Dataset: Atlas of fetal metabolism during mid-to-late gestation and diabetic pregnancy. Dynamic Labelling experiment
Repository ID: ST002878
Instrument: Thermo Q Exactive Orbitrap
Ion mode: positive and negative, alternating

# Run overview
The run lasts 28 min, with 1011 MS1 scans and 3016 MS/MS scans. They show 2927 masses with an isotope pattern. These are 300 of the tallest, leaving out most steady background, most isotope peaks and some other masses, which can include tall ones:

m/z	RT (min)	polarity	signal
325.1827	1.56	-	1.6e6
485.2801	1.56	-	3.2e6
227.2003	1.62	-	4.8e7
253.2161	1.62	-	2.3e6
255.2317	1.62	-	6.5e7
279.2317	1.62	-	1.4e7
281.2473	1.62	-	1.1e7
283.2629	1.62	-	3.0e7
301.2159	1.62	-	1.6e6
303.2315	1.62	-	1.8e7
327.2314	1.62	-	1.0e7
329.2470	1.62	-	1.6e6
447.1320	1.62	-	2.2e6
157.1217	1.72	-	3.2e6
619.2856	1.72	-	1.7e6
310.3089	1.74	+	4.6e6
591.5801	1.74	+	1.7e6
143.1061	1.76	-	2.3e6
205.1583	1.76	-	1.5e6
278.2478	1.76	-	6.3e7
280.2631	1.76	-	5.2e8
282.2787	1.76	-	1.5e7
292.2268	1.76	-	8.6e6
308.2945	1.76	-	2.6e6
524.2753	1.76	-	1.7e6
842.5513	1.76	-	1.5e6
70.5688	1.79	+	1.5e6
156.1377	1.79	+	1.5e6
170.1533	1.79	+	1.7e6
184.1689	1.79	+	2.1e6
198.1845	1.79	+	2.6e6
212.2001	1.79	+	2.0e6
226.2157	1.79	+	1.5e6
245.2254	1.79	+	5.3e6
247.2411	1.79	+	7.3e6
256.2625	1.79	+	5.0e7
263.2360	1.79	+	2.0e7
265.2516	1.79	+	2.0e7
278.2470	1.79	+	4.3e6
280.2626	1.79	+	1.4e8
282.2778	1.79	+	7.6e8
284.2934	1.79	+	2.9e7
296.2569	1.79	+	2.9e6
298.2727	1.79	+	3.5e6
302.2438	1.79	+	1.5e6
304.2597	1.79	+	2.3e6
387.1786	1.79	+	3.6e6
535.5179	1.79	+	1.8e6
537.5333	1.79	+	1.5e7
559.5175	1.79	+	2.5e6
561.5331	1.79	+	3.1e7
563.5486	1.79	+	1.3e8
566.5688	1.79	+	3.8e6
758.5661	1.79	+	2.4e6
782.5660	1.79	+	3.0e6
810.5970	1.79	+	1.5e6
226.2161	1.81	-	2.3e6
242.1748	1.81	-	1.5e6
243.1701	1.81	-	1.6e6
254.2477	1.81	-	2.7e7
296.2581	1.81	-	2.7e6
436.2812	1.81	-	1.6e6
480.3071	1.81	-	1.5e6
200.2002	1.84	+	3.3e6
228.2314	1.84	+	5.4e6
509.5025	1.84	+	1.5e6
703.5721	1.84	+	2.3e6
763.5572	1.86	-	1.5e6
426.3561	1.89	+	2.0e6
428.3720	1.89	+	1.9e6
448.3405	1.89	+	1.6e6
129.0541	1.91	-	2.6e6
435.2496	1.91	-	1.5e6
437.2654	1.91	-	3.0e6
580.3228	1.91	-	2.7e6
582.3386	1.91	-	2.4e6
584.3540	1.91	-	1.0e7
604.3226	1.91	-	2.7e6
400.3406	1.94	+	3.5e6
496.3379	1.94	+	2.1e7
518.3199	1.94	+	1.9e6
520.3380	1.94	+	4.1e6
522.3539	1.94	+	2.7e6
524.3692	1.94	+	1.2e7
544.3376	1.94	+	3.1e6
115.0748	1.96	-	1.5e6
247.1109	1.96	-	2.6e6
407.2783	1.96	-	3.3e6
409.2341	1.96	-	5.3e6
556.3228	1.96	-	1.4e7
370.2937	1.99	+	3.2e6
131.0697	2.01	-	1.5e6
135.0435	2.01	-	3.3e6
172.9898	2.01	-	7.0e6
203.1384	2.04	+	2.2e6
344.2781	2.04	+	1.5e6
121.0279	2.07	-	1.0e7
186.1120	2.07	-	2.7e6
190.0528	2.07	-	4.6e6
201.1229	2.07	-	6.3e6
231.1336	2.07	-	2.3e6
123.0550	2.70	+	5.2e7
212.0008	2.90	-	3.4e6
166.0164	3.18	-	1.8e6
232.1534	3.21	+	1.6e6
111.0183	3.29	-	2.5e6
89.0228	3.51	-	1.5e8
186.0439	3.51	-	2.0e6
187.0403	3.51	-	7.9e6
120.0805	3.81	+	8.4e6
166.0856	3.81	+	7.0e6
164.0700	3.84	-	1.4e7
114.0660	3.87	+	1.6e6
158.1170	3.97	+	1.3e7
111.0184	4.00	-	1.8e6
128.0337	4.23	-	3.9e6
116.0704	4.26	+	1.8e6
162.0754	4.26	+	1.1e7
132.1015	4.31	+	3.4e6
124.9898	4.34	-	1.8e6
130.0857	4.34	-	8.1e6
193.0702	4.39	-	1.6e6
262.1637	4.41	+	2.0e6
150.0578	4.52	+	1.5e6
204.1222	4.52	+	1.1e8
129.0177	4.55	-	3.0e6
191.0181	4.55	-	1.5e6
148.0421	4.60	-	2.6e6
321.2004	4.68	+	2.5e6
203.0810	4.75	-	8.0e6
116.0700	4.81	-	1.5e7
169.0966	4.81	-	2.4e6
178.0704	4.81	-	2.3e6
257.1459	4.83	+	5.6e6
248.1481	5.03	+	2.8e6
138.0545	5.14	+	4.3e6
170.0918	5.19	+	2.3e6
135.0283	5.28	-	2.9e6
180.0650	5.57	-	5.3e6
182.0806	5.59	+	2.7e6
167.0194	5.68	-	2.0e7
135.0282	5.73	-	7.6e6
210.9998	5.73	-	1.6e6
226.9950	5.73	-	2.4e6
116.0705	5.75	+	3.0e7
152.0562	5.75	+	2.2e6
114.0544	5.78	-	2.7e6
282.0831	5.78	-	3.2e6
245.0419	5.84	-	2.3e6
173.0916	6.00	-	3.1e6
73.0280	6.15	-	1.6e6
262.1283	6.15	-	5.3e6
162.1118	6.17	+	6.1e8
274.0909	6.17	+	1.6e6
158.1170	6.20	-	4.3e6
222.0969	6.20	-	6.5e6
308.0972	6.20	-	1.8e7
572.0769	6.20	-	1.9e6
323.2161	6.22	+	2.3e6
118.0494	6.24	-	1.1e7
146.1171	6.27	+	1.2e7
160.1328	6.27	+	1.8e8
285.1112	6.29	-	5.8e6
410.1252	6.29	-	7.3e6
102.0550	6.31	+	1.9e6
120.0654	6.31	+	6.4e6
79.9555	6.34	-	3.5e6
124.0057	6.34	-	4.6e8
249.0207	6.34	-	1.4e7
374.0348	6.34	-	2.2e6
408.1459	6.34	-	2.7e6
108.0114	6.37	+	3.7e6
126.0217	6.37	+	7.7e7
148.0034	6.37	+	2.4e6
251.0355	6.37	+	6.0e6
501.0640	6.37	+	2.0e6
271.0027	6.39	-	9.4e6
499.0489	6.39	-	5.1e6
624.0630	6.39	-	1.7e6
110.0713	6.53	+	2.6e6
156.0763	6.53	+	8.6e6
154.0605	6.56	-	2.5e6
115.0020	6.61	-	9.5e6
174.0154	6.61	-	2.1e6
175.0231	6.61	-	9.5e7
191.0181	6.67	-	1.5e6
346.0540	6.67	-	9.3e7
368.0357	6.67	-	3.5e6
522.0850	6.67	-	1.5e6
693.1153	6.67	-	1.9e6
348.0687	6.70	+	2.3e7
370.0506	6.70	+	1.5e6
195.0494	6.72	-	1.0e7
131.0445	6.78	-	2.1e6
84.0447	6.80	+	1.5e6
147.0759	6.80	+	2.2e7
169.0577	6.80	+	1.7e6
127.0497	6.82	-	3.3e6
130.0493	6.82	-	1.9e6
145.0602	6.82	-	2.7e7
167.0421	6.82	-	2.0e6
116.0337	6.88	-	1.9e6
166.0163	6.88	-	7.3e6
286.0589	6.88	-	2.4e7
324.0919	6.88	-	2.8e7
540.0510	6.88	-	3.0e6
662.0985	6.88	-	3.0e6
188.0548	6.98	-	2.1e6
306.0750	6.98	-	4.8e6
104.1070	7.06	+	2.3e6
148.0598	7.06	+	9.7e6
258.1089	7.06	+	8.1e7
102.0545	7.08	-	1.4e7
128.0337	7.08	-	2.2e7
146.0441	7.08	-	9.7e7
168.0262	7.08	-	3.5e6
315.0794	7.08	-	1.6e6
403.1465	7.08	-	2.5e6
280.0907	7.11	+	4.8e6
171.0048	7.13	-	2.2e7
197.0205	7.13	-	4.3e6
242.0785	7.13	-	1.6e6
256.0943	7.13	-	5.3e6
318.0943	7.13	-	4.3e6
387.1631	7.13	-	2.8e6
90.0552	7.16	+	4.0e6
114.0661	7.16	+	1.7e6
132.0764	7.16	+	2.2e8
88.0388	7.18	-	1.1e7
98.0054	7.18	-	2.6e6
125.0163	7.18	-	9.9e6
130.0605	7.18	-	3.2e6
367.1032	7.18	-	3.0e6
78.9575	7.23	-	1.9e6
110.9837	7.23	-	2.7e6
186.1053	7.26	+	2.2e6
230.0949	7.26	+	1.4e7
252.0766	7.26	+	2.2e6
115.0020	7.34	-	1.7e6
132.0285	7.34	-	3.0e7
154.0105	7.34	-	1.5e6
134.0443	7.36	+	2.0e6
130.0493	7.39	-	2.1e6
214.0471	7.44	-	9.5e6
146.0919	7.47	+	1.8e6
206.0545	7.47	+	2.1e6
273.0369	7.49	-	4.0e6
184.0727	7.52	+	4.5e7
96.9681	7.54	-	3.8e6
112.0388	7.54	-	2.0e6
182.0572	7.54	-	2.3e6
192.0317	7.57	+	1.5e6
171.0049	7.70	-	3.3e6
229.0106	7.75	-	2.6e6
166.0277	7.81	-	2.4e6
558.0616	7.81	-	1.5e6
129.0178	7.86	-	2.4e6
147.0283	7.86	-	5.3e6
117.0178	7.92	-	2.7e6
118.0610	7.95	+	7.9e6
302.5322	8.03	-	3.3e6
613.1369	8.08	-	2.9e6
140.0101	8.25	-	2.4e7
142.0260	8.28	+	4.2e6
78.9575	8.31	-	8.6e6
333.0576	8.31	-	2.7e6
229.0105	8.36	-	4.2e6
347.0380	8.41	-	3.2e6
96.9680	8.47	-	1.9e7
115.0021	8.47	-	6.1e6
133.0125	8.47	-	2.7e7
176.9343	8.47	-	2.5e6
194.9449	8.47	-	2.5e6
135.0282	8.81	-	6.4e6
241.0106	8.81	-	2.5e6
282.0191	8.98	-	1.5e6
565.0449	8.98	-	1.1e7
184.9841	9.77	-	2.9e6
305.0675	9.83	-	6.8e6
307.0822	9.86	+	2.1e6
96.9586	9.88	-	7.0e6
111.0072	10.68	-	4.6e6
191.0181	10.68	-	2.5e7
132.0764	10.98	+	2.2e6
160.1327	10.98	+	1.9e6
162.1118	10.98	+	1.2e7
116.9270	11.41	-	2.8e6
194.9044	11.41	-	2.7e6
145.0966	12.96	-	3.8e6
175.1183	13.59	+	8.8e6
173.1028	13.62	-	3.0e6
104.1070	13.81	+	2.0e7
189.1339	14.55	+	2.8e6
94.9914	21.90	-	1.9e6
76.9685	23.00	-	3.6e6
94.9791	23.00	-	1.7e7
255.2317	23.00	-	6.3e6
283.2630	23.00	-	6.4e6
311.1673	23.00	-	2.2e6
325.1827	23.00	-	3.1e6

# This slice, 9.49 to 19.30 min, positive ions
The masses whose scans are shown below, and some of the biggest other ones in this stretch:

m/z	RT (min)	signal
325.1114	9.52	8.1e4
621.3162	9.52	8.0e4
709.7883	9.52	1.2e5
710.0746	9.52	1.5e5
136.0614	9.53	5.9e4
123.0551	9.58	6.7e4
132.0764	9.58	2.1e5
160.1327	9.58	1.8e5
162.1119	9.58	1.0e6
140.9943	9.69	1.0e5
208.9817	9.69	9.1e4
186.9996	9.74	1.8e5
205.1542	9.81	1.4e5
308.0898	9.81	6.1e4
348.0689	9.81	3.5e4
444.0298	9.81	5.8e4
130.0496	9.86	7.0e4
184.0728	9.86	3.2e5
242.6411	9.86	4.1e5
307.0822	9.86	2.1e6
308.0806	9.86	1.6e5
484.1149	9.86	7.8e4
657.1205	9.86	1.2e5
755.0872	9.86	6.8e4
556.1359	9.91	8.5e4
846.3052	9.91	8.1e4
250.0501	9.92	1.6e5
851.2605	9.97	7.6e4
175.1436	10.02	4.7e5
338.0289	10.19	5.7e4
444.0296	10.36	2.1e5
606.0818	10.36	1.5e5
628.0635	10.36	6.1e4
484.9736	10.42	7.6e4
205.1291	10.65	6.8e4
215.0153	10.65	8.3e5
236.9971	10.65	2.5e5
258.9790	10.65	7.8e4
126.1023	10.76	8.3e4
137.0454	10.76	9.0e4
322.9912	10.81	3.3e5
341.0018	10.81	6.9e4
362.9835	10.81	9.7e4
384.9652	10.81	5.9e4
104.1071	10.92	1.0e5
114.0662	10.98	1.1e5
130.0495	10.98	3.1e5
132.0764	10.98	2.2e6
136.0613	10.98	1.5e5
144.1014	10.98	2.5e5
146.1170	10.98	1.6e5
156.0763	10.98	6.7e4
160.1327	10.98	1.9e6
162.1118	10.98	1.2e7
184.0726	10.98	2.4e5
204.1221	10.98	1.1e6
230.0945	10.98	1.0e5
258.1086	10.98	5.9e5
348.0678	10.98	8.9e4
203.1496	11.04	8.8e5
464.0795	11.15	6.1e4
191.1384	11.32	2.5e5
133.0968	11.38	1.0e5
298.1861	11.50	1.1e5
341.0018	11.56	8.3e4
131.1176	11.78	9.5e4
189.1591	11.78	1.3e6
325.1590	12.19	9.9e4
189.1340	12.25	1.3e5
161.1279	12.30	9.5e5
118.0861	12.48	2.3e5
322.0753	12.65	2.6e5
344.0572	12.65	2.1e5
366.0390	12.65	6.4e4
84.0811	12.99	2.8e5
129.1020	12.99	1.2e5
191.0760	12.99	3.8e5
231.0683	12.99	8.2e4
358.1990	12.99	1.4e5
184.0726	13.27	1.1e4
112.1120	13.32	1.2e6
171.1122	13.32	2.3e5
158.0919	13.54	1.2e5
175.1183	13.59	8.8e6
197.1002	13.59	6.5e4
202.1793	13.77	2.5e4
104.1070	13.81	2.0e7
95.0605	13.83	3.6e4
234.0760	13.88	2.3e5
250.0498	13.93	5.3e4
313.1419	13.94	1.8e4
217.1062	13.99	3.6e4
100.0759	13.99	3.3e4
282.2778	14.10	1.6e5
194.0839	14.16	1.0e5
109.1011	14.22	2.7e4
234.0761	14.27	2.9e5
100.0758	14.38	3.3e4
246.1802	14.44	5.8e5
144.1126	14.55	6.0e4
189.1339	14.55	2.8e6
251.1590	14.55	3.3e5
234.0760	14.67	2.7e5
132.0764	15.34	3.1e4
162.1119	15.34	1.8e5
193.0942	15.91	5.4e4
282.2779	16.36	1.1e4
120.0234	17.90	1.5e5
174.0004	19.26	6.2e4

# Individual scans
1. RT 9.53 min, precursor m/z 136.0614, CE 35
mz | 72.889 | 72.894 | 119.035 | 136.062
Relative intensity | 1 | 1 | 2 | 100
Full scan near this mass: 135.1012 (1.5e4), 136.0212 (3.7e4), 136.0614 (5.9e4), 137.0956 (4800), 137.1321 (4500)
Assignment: Composition C5H6N5+; not identified further. Estimated probability 1.00.
Peak formulas, by exact mass:
119.035 C5H3N4+
136.062 C5H6N5+ precursor

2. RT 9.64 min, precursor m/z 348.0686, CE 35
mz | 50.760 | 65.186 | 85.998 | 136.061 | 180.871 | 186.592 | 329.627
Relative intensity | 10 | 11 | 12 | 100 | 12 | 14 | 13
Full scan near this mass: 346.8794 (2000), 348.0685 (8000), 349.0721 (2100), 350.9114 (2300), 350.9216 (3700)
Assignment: Likely formula C10H14N5O7P ([M+H]+, ion C10H15N5O7P+). Estimated probability 0.72.
Structure candidates for C10H14N5O7P [M+H]+, most likely first:
2'-Adenylic acid, Nc1ncnc2c1ncn2C1OC(CO)C(O)C1OP(=O)(O)O 0.28
3'-AMP, Nc1ncnc2c1ncn2C1OC(CO)C(OP(=O)(O)O)C1O 0.05
adenosine 5'-monophosphate, Nc1ncnc2c1ncn2C1OC(COP(=O)(O)O)C(O)C1O 0.04
none of these 0.63

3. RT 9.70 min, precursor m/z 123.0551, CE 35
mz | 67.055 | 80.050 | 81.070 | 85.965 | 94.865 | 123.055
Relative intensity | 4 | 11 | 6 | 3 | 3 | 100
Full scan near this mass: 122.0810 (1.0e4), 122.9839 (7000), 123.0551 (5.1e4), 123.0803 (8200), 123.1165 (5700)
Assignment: Likely formula C6H6N2O ([M+H]+, ion C6H7N2O+). Estimated probability 0.77.
Peak formulas, by exact mass:
67.055 C5H7+
80.050 C5H6N+
123.055 C6H7N2O+ precursor

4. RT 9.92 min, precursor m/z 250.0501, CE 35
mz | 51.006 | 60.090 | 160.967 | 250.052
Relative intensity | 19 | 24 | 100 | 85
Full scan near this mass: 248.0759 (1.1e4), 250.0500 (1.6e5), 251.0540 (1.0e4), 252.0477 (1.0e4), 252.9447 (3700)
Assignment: Composition C7H17KNO4S+; not identified further. Another ion of the same compound would help confirm this. Estimated probability 0.98.
Peak formulas, by exact mass:
160.967 C3H6KO3S+
250.052 C7H17KNO4S+ precursor

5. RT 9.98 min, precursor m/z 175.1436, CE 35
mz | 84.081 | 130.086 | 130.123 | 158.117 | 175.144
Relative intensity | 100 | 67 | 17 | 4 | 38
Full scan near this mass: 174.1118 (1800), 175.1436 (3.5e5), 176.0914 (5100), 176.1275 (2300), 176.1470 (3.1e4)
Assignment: Likely formula C8H18N2O2 ([M+H]+, ion C8H19N2O2+). Estimated probability 0.81.
Peak formulas, by exact mass:
84.081 C5H10N+
130.086 C6H12NO2+
130.123 C7H16NO+
158.117 C8H16NO2+
175.144 C8H19N2O2+ precursor
Structure candidates for C8H18N2O2 [M+H]+, most likely first:
N6,N6-Dimethyllysine, CN(C)CCCCC(N)C(=O)O 0.38
2-amino-6-(ethylamino)hexanoic acid, CCNCCCCC(N)C(=O)O 0.05
none of these 0.57

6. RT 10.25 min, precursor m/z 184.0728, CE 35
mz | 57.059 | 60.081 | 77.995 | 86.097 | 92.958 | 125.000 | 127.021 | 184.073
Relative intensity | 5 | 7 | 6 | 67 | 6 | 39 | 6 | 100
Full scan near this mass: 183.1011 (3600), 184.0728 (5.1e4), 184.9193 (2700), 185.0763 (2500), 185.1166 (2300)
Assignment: Phosphocholine, C[N+](C)(C)CCOP(=O)([O-])O; C5H15NO4P, [M]+. No standard was run. Estimated probability 0.94.
Peak formulas, by exact mass:
60.081 C3H10N+ protonated trimethylamine
86.097 C5H12N+
125.000 C2H6O4P+
184.073 C5H15NO4P+ precursor
Structure candidates for C5H14NO4P [M]+, most likely first:
Phosphocholine, C[N+](C)(C)CCOP(=O)([O-])O 0.94
none of these 0.06

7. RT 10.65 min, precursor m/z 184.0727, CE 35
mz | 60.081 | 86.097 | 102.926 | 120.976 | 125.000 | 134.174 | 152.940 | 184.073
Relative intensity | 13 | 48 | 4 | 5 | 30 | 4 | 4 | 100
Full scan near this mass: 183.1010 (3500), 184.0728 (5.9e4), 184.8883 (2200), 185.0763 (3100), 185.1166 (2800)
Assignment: Phosphocholine, C[N+](C)(C)CCOP(=O)([O-])O; C5H15NO4P, [M]+. No standard was run. Estimated probability 0.94.
Peak formulas, by exact mass:
60.081 C3H10N+ protonated trimethylamine
86.097 C5H12N+
125.000 C2H6O4P+
184.073 C5H15NO4P+ precursor
Structure candidates for C5H14NO4P [M]+, most likely first:
Phosphocholine, C[N+](C)(C)CCOP(=O)([O-])O 0.94
none of these 0.06

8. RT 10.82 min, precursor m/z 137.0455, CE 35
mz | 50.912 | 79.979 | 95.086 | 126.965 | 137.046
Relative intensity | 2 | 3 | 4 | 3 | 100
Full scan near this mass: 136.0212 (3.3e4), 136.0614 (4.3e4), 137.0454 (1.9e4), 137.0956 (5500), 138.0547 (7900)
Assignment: Tentative composition C5H5N4O+.

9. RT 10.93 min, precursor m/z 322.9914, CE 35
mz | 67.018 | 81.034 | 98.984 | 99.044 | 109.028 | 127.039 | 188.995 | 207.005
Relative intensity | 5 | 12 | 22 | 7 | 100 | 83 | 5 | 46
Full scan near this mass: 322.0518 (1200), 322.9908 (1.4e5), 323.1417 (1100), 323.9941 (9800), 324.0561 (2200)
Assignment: Composition C6H13O11P2+; not identified further. Estimated probability 1.00. Class: Organooxygen compounds.
Peak formulas, by exact mass:
67.018 C4H3O+
81.034 C5H5O+
98.984 H4O4P+
99.044 C5H7O2+
109.028 C6H5O2+
127.039 C6H7O3+

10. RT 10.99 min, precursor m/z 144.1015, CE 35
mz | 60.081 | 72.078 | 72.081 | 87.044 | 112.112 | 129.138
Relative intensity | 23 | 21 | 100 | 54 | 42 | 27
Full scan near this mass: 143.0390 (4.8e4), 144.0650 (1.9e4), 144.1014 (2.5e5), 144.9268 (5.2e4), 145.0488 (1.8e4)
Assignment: Composition C7H14NO2+; not identified further. Estimated probability 0.97.
Peak formulas, by exact mass:
60.081 C3H10N+
72.081 C4H10N+
87.044 C4H7O2+

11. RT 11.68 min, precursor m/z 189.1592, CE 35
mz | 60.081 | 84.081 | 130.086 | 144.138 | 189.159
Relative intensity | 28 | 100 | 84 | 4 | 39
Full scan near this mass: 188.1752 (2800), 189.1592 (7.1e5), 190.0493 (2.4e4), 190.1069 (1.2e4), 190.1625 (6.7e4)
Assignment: Composition C9H21N2O2+; not identified further. Estimated probability 1.00. Class: Carboxylic acids and derivatives.
Peak formulas, by exact mass:
60.081 C3H10N+
84.081 C5H10N+
130.086 C6H12NO2+
189.159 C9H21N2O2+ precursor

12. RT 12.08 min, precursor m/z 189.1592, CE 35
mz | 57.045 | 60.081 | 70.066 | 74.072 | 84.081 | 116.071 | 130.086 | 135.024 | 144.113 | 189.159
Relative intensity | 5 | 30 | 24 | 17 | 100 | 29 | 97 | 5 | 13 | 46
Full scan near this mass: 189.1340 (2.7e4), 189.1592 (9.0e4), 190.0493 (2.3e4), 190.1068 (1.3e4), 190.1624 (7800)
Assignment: Composition C9H21N2O2+; not identified further. Estimated probability 1.00. Class: Carboxylic acids and derivatives.
Peak formulas, by exact mass:
57.045 C2H5N2+
60.081 C3H10N+
70.066 C4H8N+
84.081 C5H10N+
116.071 C5H10NO2+
130.086 C6H12NO2+
189.159 C9H21N2O2+ precursor

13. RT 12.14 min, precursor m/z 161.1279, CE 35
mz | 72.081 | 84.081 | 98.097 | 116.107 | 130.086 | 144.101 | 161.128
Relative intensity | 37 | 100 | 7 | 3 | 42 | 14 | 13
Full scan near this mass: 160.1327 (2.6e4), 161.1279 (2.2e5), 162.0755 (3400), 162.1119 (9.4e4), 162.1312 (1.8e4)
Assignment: Putatively N-Methyllysine (C7H16N2O2, [M+H]+): CNCCCCC(N)C(=O)O. (Carboxylic acids and derivatives).
Peak formulas, by exact mass:
84.081 C5H10N+
98.097 C6H12N+
116.107 C6H14NO+
130.086 C6H12NO2+
144.101 C7H14NO2+
161.128 C7H17N2O2+ precursor

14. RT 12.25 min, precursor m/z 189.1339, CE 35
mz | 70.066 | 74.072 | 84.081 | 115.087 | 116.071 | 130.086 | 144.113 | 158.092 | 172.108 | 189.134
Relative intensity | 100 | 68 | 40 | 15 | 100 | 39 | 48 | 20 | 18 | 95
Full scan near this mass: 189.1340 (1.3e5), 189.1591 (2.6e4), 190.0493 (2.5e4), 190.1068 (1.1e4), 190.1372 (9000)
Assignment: Putatively Targinine (C7H16N4O2, [M+H]+): CNC(=N)NCCCC(N)C(=O)O.
Peak formulas, by exact mass:
70.066 C4H8N+
115.087 C5H11N2O+
116.071 C5H10NO2+ (piece *CCCC(N)C(=O)O)
144.113 C6H14N3O+
158.092 C6H12N3O2+
172.108 C7H14N3O2+
189.134 C7H17N4O2+ precursor

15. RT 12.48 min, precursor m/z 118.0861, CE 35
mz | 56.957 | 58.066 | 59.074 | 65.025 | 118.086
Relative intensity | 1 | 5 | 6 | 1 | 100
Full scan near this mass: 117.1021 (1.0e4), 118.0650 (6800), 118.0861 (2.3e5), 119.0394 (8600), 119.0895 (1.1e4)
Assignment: Composition C5H12NO2+; not identified further. Estimated probability 1.00. Class: Carboxylic acids and derivatives.
Peak formulas, by exact mass:
58.066 C3H8N+
118.086 C5H12NO2+ precursor

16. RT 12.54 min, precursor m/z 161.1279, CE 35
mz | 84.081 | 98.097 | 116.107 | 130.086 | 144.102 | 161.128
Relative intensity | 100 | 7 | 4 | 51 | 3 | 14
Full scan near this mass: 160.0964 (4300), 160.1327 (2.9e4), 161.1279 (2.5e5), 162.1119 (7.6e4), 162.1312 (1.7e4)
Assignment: Neutral formula C7H16N2O2 ([M+H]+); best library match N-Methyllysine, SMILES CNCCCCC(N)C(=O)O. Belongs to Carboxylic acids and derivatives.
Peak formulas, by exact mass:
84.081 C5H10N+
98.097 C6H12N+
116.107 C6H14NO+
130.086 C6H12NO2+
144.102 C7H14NO2+
161.128 C7H17N2O2+ precursor

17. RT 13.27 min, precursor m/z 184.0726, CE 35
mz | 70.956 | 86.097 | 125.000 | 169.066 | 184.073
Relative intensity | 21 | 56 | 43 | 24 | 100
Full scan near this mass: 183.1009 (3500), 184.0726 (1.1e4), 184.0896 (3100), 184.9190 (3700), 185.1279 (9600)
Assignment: Composition C5H15NO4P+; not identified further. Estimated probability 0.96. Class: Organic phosphoric acids and derivatives.
Peak formulas, by exact mass:
86.097 C5H12N+
125.000 C2H6O4P+
184.073 C5H15NO4P+ precursor

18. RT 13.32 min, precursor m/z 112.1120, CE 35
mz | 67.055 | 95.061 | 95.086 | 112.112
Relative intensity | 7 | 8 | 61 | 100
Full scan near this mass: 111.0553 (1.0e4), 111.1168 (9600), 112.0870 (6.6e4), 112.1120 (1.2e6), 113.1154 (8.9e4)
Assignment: Composition C7H14N+; not identified further. Estimated probability 1.00.
Peak formulas, by exact mass:
67.055 C5H7+
95.086 C7H11+
112.112 C7H14N+ precursor

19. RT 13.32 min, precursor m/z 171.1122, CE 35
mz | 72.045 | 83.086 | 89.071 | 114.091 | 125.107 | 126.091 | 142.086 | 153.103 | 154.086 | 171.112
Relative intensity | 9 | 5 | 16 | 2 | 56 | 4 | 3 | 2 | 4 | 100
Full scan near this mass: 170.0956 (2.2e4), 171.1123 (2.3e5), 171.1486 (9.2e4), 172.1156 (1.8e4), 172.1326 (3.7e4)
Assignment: Composition C8H15N2O2+; not identified further. Estimated probability 0.99.
Peak formulas, by exact mass:
72.045 C3H6NO+
83.086 C6H11+
89.071 C3H9N2O+
125.107 C7H13N2+
126.091 C7H12NO+
142.086 C7H12NO2+
154.086 C8H12NO2+
171.112 C8H15N2O2+ precursor

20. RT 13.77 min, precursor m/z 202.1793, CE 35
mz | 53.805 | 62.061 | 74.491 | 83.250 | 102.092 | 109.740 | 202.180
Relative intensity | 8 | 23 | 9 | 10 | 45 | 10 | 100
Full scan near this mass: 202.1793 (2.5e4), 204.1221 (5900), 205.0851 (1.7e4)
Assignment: Likely 4-Hydroxy-1-(2-hydroxyethyl)-2,2,6,6-tetramethylpiperidine, CC1(C)CC(O)CC(C)(C)N1CCO or a close isomer (C11H23NO2, [M+H]+). Estimated probability 0.74.
Peak formulas, by exact mass:
62.061 C2H8NO+
102.092 C5H12NO+
202.180 C11H24NO2+ precursor
Structure candidates for C11H23NO2 [M+H]+, most likely first:
4-Hydroxy-1-(2-hydroxyethyl)-2,2,6,6-tetramethylpiperidine, CC1(C)CC(O)CC(C)(C)N1CCO 0.35
none of these 0.65

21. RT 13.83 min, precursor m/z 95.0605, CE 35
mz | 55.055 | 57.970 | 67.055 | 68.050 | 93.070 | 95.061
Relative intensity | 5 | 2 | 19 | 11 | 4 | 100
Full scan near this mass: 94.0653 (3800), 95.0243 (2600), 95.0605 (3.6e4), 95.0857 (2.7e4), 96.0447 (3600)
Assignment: Likely formula C5H6N2 ([M+H]+, ion C5H7N2+).

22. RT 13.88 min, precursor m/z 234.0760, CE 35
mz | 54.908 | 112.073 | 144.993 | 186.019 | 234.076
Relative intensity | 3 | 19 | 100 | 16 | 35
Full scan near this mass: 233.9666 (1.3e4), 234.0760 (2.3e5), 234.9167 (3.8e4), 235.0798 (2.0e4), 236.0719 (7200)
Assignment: [M+Na]+ of C7H17NO4S; best candidate, uncertain: C[N+](C)(CCO)CCCS(=O)(=O)[O-]. Estimated probability 0.52. Class: Organic sulfonic acids and derivatives.
Peak formulas, by exact mass:
112.073 C4H11NNaO+
144.993 C3H6NaO3S+
234.076 C7H17NNaO4S+ precursor
Structure candidates for C7H17NO4S [M+Na]+, most likely first:
C[N+](C)(CCO)CCCS(=O)(=O)[O-] 0.52
none of these 0.48

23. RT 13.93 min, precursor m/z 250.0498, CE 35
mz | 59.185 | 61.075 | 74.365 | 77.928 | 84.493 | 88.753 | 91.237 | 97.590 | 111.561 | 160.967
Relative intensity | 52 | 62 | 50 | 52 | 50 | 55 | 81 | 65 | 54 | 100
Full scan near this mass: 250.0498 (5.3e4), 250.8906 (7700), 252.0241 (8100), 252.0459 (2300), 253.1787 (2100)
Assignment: Tentative composition C7H17KNO4S+. Another ion of the same compound would help confirm this. Some main peaks are unassigned, so the spectrum may be mixed.

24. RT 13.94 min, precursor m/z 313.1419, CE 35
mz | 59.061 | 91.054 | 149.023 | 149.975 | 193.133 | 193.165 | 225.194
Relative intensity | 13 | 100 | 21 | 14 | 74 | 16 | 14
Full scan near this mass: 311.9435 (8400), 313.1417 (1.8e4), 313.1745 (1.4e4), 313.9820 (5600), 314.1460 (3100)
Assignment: Likely Benzyl butyl phthalate, CCCCOC(=O)c1ccccc1C(=O)OCc1ccccc1 or a close isomer (C19H20O4, [M+H]+). Some main peaks are unassigned, so the spectrum may be mixed.

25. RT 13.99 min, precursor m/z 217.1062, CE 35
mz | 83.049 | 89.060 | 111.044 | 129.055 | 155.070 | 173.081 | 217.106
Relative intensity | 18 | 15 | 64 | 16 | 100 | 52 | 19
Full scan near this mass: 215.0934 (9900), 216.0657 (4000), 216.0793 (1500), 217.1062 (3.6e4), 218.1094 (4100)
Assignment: Tentatively Lactone G (AA-DEG), O=C1CCCCC(=O)OCCOCCO1 or a related isomer (C10H16O5, [M+H]+). Estimated probability 0.61.
Peak formulas, by exact mass:
83.049 C5H7O+
89.060 C4H9O2+
111.044 C6H7O2+
129.055 C6H9O3+
155.070 C8H11O3+
173.081 C8H13O4+
217.106 C10H17O5+ precursor
Structure candidates for C10H16O5 [M+H]+, most likely first:
Lactone G (AA-DEG), O=C1CCCCC(=O)OCCOCCO1 0.31
none of these 0.69

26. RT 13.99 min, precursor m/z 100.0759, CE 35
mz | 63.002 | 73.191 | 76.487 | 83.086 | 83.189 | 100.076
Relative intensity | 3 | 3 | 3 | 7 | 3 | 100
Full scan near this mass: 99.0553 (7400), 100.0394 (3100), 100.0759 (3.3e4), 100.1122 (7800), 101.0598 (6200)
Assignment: Composition C5H10NO+; not identified further. A better scan would help confirm this.

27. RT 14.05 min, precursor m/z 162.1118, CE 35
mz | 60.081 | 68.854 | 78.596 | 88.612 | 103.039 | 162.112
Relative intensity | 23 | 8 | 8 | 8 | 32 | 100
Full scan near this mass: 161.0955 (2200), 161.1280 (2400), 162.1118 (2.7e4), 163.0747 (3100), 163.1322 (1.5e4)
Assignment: Composition C7H16NO3+; not identified further. A better scan would help confirm this. Estimated probability 0.98.
Peak formulas, by exact mass:
60.081 C3H10N+
103.039 C4H7O3+
162.112 C7H16NO3+ precursor

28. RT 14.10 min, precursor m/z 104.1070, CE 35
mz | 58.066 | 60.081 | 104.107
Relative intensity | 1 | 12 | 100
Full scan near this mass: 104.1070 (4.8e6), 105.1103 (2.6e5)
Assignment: Tentative composition C5H14NO+. Estimated probability 0.70.
Peak formulas, by exact mass:
58.066 C3H8N+
60.081 C3H10N+
104.107 C5H14NO+ precursor

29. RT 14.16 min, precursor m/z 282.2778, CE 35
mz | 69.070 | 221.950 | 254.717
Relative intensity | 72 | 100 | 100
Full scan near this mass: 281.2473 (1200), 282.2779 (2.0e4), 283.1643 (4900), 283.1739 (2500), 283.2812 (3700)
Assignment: Composition C18H36NO+; not identified further.

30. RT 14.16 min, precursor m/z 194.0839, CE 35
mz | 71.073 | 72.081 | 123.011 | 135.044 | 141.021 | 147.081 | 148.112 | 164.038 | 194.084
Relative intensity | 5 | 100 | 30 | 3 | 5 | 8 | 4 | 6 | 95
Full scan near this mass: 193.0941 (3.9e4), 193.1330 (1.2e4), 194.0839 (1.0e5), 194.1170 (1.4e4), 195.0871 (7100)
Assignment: Tentative composition C7H16NO3S+. Estimated probability 0.77.
Peak formulas, by exact mass:
72.081 C4H10N+
123.011 C3H7O3S+
164.038 C5H10NO3S+
194.084 C7H16NO3S+ precursor

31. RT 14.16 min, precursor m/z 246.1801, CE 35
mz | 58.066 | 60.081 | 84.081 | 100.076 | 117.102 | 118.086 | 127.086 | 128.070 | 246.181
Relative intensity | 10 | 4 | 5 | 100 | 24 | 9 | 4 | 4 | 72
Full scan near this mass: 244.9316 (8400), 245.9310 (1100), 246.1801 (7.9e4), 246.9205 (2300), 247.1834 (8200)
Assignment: Likely formula C11H24N3O3 ([M]+, ion C11H24N3O3+). Estimated probability 0.71.
Peak formulas, by exact mass:
58.066 C3H8N+
84.081 C5H10N+
100.076 C5H10NO+
117.102 C5H13N2O+
118.086 C5H12NO2+
246.181 C11H24N3O3+ precursor
Structure candidates for C11H24N3O3 [M]+, most likely first:
C[N+](C)(C)CC(=O)NCCCCC(N)C(=O)O 0.22
C[N+](C)(C)CC(=O)NC(CCCCN)C(=O)O (in silico) 0.12
none of these 0.66

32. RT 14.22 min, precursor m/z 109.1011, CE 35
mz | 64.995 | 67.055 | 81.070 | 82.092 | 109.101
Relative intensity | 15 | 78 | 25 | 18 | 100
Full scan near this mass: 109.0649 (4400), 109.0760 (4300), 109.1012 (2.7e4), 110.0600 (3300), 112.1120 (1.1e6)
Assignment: Tentative composition C8H13+. Estimated probability 0.76.
Peak formulas, by exact mass:
67.055 C5H7+
81.070 C6H9+
109.101 C8H13+ precursor

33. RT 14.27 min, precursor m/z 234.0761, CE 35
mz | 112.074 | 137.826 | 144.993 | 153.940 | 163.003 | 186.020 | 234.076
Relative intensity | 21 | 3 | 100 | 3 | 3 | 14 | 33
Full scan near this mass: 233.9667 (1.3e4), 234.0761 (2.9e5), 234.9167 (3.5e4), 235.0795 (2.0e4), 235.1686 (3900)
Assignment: [M+Na]+ of C7H17NO4S; best candidate, uncertain: C[N+](C)(CCO)CCCS(=O)(=O)[O-]. Estimated probability 0.52. Class: Organic sulfonic acids and derivatives.
Peak formulas, by exact mass:
112.074 C4H11NNaO+
144.993 C3H6NaO3S+
234.076 C7H17NNaO4S+ precursor
Structure candidates for C7H17NO4S [M+Na]+, most likely first:
C[N+](C)(CCO)CCCS(=O)(=O)[O-] 0.52
none of these 0.48

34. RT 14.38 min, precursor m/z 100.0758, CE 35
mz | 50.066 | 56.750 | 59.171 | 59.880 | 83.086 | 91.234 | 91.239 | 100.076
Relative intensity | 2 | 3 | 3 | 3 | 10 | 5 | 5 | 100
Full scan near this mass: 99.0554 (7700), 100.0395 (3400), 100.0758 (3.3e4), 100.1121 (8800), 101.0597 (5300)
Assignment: Tentative composition C5H10NO+.

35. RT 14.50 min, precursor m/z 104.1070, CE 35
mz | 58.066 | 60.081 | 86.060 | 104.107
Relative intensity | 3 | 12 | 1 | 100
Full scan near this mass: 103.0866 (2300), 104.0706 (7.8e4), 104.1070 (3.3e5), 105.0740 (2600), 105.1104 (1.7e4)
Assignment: Tentatively Choline, C[N+](C)(C)CCO or a related isomer (C5H14NO, [M]+). Estimated probability 0.62. Class: Organonitrogen compounds.
Peak formulas, by exact mass:
58.066 C3H8N+
60.081 C3H10N+
104.107 C5H14NO+ precursor
Structure candidates for C5H14NO [M]+, most likely first:
Choline, C[N+](C)(C)CCO 0.47
none of these 0.53

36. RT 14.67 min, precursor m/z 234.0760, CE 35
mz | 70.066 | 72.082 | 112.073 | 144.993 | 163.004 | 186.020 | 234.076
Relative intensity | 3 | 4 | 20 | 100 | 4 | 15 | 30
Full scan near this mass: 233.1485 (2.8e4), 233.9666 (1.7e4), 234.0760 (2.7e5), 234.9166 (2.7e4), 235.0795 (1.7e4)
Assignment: [M+Na]+ of C7H17NO4S; best candidate, uncertain: C[N+](C)(CCO)CCCS(=O)(=O)[O-]. Estimated probability 0.53. Class: Organic sulfonic acids and derivatives.
Peak formulas, by exact mass:
112.073 C4H11NNaO+
144.993 C3H6NaO3S+
234.076 C7H17NNaO4S+ precursor
Structure candidates for C7H17NO4S [M+Na]+, most likely first:
C[N+](C)(CCO)CCCS(=O)(=O)[O-] 0.53
none of these 0.47

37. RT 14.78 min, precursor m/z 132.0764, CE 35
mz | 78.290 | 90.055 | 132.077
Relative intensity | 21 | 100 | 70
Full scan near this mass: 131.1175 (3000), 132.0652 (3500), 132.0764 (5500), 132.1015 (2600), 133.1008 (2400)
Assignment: Likely formula C4H9N3O2 ([M+H]+, ion C4H10N3O2+). Estimated probability 0.79. Class: Carboxylic acids and derivatives. A better scan would help confirm this. The spectrum may be mixed.
Peak formulas, by exact mass:
90.055 C3H8NO2+
132.077 C4H10N3O2+ precursor
Structure candidates for C4H9N3O2 [M+H]+, most likely first:
Creatine, CN(CC(=O)O)C(=N)N 0.40
none of these 0.60

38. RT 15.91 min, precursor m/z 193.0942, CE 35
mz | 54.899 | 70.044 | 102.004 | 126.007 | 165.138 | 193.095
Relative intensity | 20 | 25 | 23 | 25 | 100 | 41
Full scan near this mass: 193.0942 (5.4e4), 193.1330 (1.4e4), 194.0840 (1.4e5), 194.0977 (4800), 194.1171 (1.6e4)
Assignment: Tentative composition C8H14N2NaO2+. Another ion of the same compound would help confirm this. Some main peaks are unassigned, so the spectrum may be mixed.

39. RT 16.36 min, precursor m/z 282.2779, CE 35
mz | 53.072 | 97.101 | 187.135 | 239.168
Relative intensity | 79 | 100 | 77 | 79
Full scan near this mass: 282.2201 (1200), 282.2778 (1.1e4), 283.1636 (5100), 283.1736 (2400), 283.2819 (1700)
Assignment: Composition C18H36NO+; not identified further. Some main peaks are unassigned, so the spectrum may be mixed.

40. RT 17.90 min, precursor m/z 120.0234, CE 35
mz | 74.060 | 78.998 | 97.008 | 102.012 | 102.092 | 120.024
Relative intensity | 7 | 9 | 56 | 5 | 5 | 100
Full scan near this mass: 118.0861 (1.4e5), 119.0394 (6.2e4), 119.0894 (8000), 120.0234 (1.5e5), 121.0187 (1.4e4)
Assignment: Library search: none. No confident formula.

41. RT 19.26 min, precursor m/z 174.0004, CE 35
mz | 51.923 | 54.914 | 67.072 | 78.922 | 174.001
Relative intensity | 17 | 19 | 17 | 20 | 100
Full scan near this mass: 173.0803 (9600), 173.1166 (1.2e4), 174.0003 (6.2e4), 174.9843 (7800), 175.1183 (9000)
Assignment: Likely inorganic or metal-containing ion. Estimated probability 0.65.

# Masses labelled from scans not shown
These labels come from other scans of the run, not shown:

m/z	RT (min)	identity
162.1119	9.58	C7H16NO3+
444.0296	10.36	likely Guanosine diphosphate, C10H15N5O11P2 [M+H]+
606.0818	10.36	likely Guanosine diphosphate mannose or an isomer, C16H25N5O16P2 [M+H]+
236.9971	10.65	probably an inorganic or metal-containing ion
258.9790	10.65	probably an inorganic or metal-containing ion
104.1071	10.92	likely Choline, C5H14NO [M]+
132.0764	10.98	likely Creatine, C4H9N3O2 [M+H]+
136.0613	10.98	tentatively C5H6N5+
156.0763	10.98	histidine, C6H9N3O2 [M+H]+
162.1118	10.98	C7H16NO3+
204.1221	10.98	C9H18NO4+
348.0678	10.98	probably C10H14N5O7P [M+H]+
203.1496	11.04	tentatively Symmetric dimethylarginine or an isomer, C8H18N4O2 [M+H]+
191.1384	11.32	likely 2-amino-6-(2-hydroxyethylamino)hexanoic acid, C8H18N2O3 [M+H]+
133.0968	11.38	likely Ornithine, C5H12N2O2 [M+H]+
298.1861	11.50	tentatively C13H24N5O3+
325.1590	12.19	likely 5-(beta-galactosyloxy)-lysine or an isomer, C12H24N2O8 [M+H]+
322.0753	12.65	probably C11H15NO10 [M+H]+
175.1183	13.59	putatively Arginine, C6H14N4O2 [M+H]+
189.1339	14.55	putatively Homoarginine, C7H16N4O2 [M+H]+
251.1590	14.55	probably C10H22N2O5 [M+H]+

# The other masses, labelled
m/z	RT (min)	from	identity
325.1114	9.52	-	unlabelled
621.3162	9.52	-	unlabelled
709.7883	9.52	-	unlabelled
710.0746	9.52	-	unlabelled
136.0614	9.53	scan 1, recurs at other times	C5H6N5+ (perhaps background, or a peak's tail)
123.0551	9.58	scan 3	probably C6H6N2O [M+H]+
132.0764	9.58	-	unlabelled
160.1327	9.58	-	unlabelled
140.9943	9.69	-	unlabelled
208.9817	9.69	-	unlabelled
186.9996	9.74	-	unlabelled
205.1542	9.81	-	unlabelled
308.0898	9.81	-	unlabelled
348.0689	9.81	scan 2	probably C10H14N5O7P [M+H]+
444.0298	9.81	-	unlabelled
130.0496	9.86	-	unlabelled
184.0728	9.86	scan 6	Phosphocholine, C5H15NO4P [M]+
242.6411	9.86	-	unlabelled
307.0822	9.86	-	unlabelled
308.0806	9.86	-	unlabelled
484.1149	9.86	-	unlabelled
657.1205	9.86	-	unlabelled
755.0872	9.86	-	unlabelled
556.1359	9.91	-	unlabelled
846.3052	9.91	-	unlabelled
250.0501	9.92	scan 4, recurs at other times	probably C7H17KNO4S+ (perhaps background, or a peak's tail)
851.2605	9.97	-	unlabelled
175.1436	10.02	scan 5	probably C8H18N2O2 [M+H]+
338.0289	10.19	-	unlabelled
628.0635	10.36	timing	probably [M+Na]+ of the molecule that gives 606.0818 (likely Guanosine diphosphate mannose or an isomer)
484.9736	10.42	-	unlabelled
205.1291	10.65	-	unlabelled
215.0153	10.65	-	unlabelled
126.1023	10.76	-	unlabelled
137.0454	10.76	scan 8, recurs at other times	tentatively C5H5N4O+ (perhaps background, or a peak's tail)
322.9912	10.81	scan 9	C6H13O11P2+
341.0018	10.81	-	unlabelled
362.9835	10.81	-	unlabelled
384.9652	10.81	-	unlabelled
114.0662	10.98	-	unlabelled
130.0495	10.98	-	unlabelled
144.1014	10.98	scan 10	C7H14NO2+
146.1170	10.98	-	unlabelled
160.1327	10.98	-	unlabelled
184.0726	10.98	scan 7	Phosphocholine, C5H15NO4P [M]+
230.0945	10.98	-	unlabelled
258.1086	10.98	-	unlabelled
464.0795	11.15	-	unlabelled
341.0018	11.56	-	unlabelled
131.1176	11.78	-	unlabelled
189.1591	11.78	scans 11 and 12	C9H21N2O2+
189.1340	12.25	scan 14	putatively Targinine, C7H16N4O2 [M+H]+
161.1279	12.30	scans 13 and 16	putatively N-Methyllysine, C7H16N2O2 [M+H]+
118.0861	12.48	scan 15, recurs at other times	C5H12NO2+ (perhaps background, or a peak's tail)
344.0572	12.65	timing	probably [M+Na]+ of the molecule that gives 322.0753 (C11H15NO10)
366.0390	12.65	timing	probably [M+2Na-H]+ of the molecule that gives 322.0753 (C11H15NO10)
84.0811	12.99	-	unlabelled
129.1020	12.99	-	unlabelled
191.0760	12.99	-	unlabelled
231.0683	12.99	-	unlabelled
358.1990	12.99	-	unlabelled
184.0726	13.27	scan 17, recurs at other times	C5H15NO4P+ (perhaps background, or a peak's tail)
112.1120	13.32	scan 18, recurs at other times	C7H14N+ (perhaps background, or a peak's tail)
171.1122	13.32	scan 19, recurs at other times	C8H15N2O2+ (perhaps background, or a peak's tail)
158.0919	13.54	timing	probably [M+H-NH3]+ of the molecule that gives 175.1183 (putatively Arginine)
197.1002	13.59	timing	probably [M+Na]+ of the molecule that gives 175.1183 (putatively Arginine)
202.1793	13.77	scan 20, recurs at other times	likely 4-Hydroxy-1-(2-hydroxyethyl)-2,2,6,6-tetramethylpiperidine or an isomer, C11H23NO2 [M+H]+, usually a lab contaminant (perhaps background, or a peak's tail)
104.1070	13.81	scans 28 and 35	tentatively Choline or an isomer, C5H14NO [M]+
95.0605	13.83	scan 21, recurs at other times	probably C5H6N2 [M+H]+ (perhaps background, or a peak's tail)
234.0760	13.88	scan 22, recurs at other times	tentatively C[N+](C)(CCO)CCCS(=O)(=O)[O-], C7H17NO4S [M+Na]+, usually a lab contaminant (perhaps background, or a peak's tail)
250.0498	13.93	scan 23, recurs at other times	tentatively C7H17KNO4S+ (the spectrum may be mixed) (perhaps background, or a peak's tail)
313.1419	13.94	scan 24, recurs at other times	likely Benzyl butyl phthalate or an isomer, C19H20O4 [M+H]+ (the spectrum may be mixed), usually a lab contaminant (perhaps background, or a peak's tail)
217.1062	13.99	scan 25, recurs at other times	tentatively Lactone G (AA-DEG) or an isomer, C10H16O5 [M+H]+, usually a lab contaminant (perhaps background, or a peak's tail)
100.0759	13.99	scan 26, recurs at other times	probably C5H10NO+ (perhaps background, or a peak's tail)
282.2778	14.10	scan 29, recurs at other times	probably C18H36NO+ (perhaps background, or a peak's tail)
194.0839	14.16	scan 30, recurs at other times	tentatively C7H16NO3S+ (perhaps background, or a peak's tail)
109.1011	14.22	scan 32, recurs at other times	tentatively C8H13+ (perhaps background, or a peak's tail)
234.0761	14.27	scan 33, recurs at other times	tentatively C[N+](C)(CCO)CCCS(=O)(=O)[O-], C7H17NO4S [M+Na]+, usually a lab contaminant (perhaps background, or a peak's tail)
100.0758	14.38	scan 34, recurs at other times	tentatively C5H10NO+ (perhaps background, or a peak's tail)
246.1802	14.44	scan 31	probably C11H24N3O3 [M]+
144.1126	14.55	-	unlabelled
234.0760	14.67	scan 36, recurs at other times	tentatively C[N+](C)(CCO)CCCS(=O)(=O)[O-], C7H17NO4S [M+Na]+, usually a lab contaminant (perhaps background, or a peak's tail)
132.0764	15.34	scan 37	probably C4H9N3O2 [M+H]+ (the spectrum may be mixed)
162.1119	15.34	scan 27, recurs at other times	probably C7H16NO3+ (perhaps background, or a peak's tail)
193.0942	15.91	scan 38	tentatively C8H14N2NaO2+ (the spectrum may be mixed)
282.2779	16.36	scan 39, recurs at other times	probably C18H36NO+ (the spectrum may be mixed) (perhaps background, or a peak's tail)
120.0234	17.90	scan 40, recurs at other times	unlabelled (perhaps background, or a peak's tail)
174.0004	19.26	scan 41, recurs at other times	probably an inorganic or metal-containing ion (perhaps background, or a peak's tail)

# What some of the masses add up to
- At 10.36 min, 2 masses probably come from one molecule, likely Guanosine diphosphate mannose or an isomer (C16H25N5O16P2): 606.0818 [M+H]+ and 628.0635 [M+Na]+.
- At 12.65 min, 3 masses probably come from one molecule, C11H15NO10: 322.0753 [M+H]+, 344.0572 [M+Na]+ and 366.0390 [M+2Na-H]+.
- At 13.59 min, 3 masses probably come from one molecule, putatively Arginine (C6H14N4O2): 175.1183 [M+H]+, 197.1002 [M+Na]+ and 158.0919 [M+H-NH3]+.